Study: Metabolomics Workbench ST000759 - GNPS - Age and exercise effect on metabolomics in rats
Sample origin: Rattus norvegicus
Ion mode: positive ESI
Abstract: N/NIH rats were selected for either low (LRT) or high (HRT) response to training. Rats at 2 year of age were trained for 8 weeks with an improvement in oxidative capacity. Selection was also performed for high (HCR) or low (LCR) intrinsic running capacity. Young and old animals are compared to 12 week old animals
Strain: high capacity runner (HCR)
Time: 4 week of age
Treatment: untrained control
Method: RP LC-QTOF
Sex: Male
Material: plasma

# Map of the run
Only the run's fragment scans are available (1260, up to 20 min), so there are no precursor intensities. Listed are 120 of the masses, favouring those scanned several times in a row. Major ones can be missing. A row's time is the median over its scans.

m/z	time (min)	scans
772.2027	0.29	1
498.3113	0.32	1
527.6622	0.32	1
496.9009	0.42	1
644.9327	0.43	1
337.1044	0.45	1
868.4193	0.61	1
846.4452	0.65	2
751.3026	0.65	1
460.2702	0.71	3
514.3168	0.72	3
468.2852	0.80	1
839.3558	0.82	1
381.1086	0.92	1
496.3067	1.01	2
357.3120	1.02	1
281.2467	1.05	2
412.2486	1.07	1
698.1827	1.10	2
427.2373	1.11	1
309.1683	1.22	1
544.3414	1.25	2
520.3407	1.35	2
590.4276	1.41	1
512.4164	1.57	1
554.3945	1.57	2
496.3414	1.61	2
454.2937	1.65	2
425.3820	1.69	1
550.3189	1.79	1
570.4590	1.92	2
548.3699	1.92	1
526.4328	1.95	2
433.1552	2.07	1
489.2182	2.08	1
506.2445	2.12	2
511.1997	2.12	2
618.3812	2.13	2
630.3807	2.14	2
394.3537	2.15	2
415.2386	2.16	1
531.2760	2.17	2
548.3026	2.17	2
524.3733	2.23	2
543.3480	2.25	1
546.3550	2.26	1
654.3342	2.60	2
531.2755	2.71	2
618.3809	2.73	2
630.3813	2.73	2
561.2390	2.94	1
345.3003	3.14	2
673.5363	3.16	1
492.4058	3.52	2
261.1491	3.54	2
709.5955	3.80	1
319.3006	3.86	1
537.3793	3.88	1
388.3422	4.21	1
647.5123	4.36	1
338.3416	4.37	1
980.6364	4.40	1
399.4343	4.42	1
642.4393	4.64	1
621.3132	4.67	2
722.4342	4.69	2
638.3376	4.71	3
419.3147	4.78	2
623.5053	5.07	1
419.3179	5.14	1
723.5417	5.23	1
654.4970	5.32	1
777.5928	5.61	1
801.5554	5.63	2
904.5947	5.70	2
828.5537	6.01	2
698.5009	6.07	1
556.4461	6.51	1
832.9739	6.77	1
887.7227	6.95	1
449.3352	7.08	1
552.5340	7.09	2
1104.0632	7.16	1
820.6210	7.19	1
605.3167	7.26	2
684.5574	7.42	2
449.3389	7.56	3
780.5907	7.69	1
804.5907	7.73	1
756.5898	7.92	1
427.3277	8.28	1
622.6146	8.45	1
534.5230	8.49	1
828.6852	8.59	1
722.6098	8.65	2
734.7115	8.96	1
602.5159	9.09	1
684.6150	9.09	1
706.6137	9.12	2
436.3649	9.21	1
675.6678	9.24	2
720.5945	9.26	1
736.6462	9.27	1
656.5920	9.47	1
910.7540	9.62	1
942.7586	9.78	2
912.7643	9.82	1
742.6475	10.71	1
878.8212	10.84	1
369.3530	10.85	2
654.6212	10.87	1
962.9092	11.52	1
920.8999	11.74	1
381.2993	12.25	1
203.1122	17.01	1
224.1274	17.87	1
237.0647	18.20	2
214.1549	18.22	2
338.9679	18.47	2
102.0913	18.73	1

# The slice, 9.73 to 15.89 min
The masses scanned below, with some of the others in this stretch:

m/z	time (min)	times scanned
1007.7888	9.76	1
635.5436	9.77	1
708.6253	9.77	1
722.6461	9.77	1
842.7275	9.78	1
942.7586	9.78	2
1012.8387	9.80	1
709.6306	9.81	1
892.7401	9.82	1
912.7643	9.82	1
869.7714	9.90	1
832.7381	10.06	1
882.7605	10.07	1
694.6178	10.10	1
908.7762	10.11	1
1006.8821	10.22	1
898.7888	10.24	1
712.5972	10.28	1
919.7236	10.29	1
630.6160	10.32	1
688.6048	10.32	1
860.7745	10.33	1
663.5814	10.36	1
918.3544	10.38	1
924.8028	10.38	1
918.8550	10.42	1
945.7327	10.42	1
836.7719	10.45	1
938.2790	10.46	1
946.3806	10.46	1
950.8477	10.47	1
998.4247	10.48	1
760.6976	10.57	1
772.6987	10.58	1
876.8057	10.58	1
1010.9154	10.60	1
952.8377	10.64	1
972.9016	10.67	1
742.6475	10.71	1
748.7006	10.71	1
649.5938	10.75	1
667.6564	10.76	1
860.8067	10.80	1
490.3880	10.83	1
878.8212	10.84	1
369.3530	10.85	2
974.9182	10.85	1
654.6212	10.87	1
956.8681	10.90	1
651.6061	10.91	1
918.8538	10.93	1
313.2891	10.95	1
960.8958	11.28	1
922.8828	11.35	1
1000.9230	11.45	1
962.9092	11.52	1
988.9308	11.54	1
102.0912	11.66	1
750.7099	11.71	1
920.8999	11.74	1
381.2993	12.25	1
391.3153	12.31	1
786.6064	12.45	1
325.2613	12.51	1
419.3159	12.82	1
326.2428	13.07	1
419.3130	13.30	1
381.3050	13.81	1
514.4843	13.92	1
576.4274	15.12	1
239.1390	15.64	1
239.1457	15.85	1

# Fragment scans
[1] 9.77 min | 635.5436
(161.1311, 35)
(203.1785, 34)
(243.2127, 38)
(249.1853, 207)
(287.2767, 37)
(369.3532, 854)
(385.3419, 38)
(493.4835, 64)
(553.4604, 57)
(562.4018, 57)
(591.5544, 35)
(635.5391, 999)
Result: Ion C43H71O3+, likely [M+H]+ of C43H70O3; structure open. (p = 0.93). Likely class: Steroids and steroid derivatives.
Peak assignments:
  203.1785 C15H23+
  243.2127 C18H27+
  249.1853 C16H25O2+
  369.3532 C27H45+
  553.4604 C37H61O3+
  591.5544 C42H71O+
  635.5391 C43H71O3+ precursor
Structure candidates for C43H70O3 [M+H]+, most likely first:
  0.08 CCCCCc1oc(CCCCC(=O)OC2CCC3(C)C(=CCC4C3CCC3(C)C(C(C)CCCC(C)C)CCC43)C2)c(C)c1C
  0.07 CCCCc1ccc(CCCCCCCC(=O)OC2CCC3(C)C(=CCC4C3CCC3(C)C(C(C)CCCC(C)C)CCC43)C2)o1
  0.07 CCCCCc1ccc(CCCCCCC(=O)OC2CCC3(C)C(=CCC4C3CCC3(C)C(C(C)CCCC(C)C)CCC43)C2)o1
  0.06 CCCCCCc1ccc(CCCCCC(=O)OC2CCC3(C)C(=CCC4C3CCC3(C)C(C(C)CCCC(C)C)CCC43)C2)o1
  0.03 CCCCCCc1cc(C)c(CCCCC(=O)OC2CCC3(C)C(=CCC4C3CCC3(C)C(C(C)CCCC(C)C)CCC43)C2)o1 (in silico)
  0.69 not listed

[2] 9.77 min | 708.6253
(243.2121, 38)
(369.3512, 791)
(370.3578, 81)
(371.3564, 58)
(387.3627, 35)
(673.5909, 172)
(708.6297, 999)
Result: Ion C47H82NO3+, likely [M+NH4]+ of C47H78O3; structure open. (p = 0.96). Likely class: Steroids and steroid derivatives.
Peak assignments:
  243.2121 C18H27+
  369.3512 C27H45+
  370.3578 C27H46+•
  387.3627 C27H47O+
  673.5909 C47H77O2+
  708.6297 C47H82NO3+ precursor

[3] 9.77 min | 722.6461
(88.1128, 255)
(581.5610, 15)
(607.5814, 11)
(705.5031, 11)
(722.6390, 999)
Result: Small ions: 88.1128 C5H14N+. Tentative formulas, best first: C48H84NO3+ 0.63.

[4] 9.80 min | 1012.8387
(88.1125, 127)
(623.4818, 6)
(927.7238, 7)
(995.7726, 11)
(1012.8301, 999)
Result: Tentative composition C66H110NO6+. (p = 0.53).
Peak assignments:
  623.4818 C44H63O2+
  1012.8301 C66H110NO6+ precursor

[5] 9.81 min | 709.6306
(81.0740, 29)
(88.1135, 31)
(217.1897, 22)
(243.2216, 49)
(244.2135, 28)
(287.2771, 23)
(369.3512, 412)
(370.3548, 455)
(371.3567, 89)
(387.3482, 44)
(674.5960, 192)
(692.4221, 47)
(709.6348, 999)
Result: Tentative composition C47H82NO3+. What was isolated is the M+1 isotope of that ion. (p = 0.59)

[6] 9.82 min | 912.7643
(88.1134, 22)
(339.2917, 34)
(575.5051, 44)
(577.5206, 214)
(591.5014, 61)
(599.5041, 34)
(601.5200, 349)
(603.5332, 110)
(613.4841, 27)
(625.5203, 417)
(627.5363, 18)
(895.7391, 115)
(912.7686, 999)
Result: Tentative composition C57H102NO7+.
Peak assignments:
  339.2917 C21H39O3+
  575.5051 C37H67O4+
  577.5206 C37H69O4+
  591.5014 C37H67O5+
  599.5041 C39H67O4+
  601.5200 C39H69O4+
  603.5332 C39H71O4+
  613.4841 C39H65O5+
  625.5203 C41H69O4+
  627.5363 C41H71O4+
  895.7391 C57H99O7+
  912.7686 C57H102NO7+ precursor

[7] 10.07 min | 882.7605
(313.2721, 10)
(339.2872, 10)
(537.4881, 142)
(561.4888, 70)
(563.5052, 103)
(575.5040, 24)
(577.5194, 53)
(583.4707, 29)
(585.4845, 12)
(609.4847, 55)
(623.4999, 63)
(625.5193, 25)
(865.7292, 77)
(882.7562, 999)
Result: Level 3: TG 53:6 | C56H96O6 | [M+NH4]+. Sum composition; the individual chains are not resolved.
Peak assignments:
  313.2721 C19H37O3+
  537.4881 C34H65O4+
  561.4888 C36H65O4+
  563.5052 C36H67O4+
  575.5040 C37H67O4+
  577.5194 C37H69O4+
  583.4707 C38H63O4+
  585.4845 C38H65O4+
  609.4847 C40H65O4+
  623.4999 C41H67O4+
  625.5193 C41H69O4+
  865.7292 C56H97O6+
  882.7562 C56H100NO6+ precursor

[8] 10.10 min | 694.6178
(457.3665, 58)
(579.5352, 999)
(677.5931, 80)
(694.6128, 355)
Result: Tentative formulas, best first: C46H80NO3+ 0.48.

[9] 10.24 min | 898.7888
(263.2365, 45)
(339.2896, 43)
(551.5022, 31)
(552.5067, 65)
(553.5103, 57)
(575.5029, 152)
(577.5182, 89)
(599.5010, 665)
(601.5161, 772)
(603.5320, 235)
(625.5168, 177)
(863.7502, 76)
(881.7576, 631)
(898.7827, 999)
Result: triacylglycerol; TG 54:5; C57H100O6; [M+NH4]+. Sum composition; the individual chains are not resolved.
Peak assignments:
  263.2365 C18H31O+
  339.2896 C21H39O3+
  551.5022 C35H67O4+
  575.5029 C37H67O4+
  577.5182 C37H69O4+
  599.5010 C39H67O4+
  601.5161 C39H69O4+
  603.5320 C39H71O4+
  625.5168 C41H69O4+
  863.7502 C57H99O5+
  881.7576 C57H101O6+
  898.7827 C57H104NO6+ precursor

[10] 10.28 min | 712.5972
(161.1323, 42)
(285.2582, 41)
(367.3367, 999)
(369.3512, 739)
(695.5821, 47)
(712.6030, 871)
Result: A weak lead: CE 22:7, C49H74O2, [M+NH4]+. (p = 0.62).
Peak assignments:
  161.1323 C12H17+
  285.2582 C21H33+
  367.3367 C27H43+
  369.3512 C27H45+
  695.5821 C49H75O2+
  712.6030 C49H78NO2+ precursor

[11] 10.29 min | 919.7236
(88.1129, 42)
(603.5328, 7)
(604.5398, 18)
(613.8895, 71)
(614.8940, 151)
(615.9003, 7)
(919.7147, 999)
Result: Elutes with scan 9, and the two masses fit one molecule, C57H100O6, as [M+NH4]+ there and [M+K]+ here. That would make the ion C57H100KO6+.

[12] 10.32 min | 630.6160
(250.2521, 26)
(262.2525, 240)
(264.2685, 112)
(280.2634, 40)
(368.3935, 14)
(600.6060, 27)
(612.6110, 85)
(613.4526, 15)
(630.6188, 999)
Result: A weak lead: Cer 42:2;O2, C42H81NO3, [M+H-H2O]+. (p = 0.64).
Peak assignments:
  250.2521 C17H32N+
  262.2525 C18H32N+
  264.2685 C18H34N+
  280.2634 C18H34NO+
  600.6060 C41H78NO+
  612.6110 C42H78NO+
  630.6188 C42H80NO2+ precursor

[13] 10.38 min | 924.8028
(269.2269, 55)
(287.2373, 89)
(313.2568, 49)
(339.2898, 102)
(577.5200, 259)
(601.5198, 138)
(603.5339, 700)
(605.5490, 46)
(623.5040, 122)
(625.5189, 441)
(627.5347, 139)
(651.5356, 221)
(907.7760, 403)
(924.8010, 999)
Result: [M+NH4]+ of TG 56:6, C59H102O6 (rule-based lipid annotation).
Peak assignments:
  269.2269 C20H29+
  287.2373 C20H31O+
  339.2898 C21H39O3+
  577.5200 C37H69O4+
  601.5198 C39H69O4+
  603.5339 C39H71O4+
  605.5490 C39H73O4+
  623.5040 C41H67O4+
  625.5189 C41H69O4+
  627.5347 C41H71O4+
  651.5356 C43H71O4+
  907.7760 C59H103O6+
  924.8010 C59H106NO6+ precursor

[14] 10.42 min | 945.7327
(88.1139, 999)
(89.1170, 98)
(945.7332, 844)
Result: Elutes with scan 13, and the two masses fit one molecule, C59H102O6, as [M+NH4]+ there and [M+K]+ here. The ion is then C59H102KO6+.

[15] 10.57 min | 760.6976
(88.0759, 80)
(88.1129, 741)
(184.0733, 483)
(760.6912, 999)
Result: Small ions: 88.1129 C5H14N+, 88.0759 C4H10NO+.

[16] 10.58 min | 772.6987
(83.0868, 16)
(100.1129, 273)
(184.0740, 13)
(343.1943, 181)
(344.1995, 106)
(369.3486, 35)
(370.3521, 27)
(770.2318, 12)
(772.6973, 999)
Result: Small ions: 100.1129 C6H14N+, 83.0868 C6H11+.

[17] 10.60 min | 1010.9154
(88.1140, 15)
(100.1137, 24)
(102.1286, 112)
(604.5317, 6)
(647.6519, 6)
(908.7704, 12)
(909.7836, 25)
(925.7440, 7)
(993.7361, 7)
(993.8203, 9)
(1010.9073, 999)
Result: Tentative composition C65H120NO6+. (p = 0.72).
Peak assignments:
  604.5317 C38H70NO4+
  647.6519 C47H83+
  1010.9073 C65H120NO6+ precursor

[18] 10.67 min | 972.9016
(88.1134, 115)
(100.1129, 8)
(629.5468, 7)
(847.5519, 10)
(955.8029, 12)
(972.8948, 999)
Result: Tentative composition C62H118NO6+. (p = 0.61).
Peak assignments:
  629.5468 C41H73O4+
  972.8948 C62H118NO6+ precursor

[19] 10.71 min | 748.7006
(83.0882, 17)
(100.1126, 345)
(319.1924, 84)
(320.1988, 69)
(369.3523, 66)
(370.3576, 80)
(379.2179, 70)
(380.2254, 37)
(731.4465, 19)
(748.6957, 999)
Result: Tentative composition C51H90NO2+. (p = 0.43).
Peak assignments:
  369.3523 C27H45+
  370.3576 C27H46+•
  748.6957 C51H90NO2+ precursor

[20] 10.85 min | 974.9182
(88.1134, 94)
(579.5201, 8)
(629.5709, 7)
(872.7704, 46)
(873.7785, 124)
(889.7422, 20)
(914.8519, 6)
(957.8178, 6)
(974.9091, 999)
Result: Tentative composition C62H120NO6+.

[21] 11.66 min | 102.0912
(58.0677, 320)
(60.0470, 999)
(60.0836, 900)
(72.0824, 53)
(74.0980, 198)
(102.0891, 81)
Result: Tentative composition C5H12NO+. Some main peaks are unassigned, so the spectrum may be mixed.

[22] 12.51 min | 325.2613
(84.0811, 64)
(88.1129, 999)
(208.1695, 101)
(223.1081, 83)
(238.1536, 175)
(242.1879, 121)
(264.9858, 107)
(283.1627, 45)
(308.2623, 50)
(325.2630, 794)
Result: Small ions: 88.1129 C5H14N+, 84.0811 C5H10N+. Tentative formulas, best first: C17H33N4O2+ 0.20.

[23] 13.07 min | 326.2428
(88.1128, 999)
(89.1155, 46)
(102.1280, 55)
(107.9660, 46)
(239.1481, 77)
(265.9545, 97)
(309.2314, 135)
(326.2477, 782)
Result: Small ions: 102.1280 C6H16N+, 88.1128 C5H14N+.

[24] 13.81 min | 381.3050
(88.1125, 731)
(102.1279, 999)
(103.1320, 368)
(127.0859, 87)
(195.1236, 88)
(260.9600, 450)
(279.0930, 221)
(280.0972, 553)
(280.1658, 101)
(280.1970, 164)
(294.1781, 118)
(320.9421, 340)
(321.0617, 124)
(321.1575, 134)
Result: Small ions: 102.1279 C6H16N+, 88.1125 C5H14N+.

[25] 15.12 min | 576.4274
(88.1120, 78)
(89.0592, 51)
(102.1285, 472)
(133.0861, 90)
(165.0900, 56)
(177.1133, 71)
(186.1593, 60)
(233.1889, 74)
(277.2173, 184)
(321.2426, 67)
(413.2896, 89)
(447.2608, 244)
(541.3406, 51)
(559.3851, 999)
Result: Tentative formulas, best first: C34H58NO6+ 0.63. Under C34H58NO6+: assigned ions: 413.2896 C23H41O6+, 321.2426 C20H33O3+, 277.2173 C18H29O2+, 233.1889 C16H25O+.

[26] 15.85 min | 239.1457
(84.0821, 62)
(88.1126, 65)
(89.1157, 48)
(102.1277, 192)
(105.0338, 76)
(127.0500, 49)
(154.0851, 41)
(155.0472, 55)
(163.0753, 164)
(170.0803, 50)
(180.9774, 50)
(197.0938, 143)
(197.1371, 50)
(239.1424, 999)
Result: Unknown.

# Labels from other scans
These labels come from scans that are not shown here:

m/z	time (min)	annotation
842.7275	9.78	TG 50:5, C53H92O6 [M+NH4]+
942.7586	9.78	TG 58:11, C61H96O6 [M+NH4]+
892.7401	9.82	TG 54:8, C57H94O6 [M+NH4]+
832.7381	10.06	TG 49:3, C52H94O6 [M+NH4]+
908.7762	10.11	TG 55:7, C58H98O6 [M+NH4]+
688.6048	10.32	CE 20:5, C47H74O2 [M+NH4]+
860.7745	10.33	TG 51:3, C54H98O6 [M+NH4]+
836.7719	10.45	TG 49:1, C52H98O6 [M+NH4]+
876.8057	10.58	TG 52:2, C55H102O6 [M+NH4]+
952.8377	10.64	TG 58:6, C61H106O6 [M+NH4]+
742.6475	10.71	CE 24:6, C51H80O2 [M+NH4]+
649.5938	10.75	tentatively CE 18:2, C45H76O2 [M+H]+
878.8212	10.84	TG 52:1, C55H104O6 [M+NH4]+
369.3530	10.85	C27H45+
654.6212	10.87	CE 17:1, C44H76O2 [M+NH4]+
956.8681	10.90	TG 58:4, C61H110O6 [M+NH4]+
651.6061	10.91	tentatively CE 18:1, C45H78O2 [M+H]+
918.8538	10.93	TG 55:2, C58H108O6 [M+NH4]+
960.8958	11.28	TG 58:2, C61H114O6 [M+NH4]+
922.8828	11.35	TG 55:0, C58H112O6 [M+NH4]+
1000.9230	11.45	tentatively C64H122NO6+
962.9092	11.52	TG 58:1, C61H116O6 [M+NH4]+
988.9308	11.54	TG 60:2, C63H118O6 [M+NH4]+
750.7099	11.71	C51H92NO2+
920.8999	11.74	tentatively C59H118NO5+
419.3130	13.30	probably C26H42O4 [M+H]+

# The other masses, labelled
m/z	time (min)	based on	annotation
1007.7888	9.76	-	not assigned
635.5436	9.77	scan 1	probably C43H70O3 [M+H]+
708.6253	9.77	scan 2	probably C47H78O3 [M+NH4]+
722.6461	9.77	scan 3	not assigned
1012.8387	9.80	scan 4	tentatively C66H110NO6+
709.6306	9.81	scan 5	perhaps an isotope peak of C47H82NO3+
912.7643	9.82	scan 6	tentatively C57H102NO7+
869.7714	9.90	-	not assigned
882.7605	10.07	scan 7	TG 53:6, C56H96O6 [M+NH4]+
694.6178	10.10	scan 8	not assigned
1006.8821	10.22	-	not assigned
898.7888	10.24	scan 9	TG 54:5, C57H100O6 [M+NH4]+
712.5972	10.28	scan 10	tentatively CE 22:7, C49H74O2 [M+NH4]+
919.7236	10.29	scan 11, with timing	probably [M+K]+ of the molecule that gives 898.7888 (TG 54:5)
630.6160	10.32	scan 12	tentatively Cer 42:2;O2, C42H81NO3 [M+H-H2O]+
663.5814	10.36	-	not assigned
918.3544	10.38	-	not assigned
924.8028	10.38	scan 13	TG 56:6, C59H102O6 [M+NH4]+
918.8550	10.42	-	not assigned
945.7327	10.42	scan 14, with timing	probably [M+K]+ of the molecule that gives 924.8028 (TG 56:6)
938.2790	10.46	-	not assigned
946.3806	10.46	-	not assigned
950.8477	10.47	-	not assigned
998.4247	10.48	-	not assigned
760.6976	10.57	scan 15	not assigned
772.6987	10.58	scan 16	not assigned
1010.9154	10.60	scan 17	tentatively C65H120NO6+
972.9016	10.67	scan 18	tentatively C62H118NO6+
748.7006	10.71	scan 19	tentatively C51H90NO2+
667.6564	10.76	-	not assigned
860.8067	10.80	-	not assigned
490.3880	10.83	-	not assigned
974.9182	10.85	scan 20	tentatively C62H120NO6+
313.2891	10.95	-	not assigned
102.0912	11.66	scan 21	tentatively C5H12NO+ (the spectrum may be mixed)
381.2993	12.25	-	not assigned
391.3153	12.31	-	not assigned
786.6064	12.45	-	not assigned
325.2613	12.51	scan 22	not assigned
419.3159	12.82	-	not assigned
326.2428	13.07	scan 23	not assigned
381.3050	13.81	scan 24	not assigned
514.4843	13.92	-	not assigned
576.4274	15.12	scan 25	not assigned
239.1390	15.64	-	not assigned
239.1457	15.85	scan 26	not assigned

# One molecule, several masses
- At 10.24 min, 2 masses probably come from one molecule, TG 54:5 (C57H100O6): 898.7888 [M+NH4]+ and 919.7236 [M+K]+.
- At 10.38 min, 2 masses probably come from one molecule, TG 56:6 (C59H102O6): 924.8028 [M+NH4]+ and 945.7327 [M+K]+.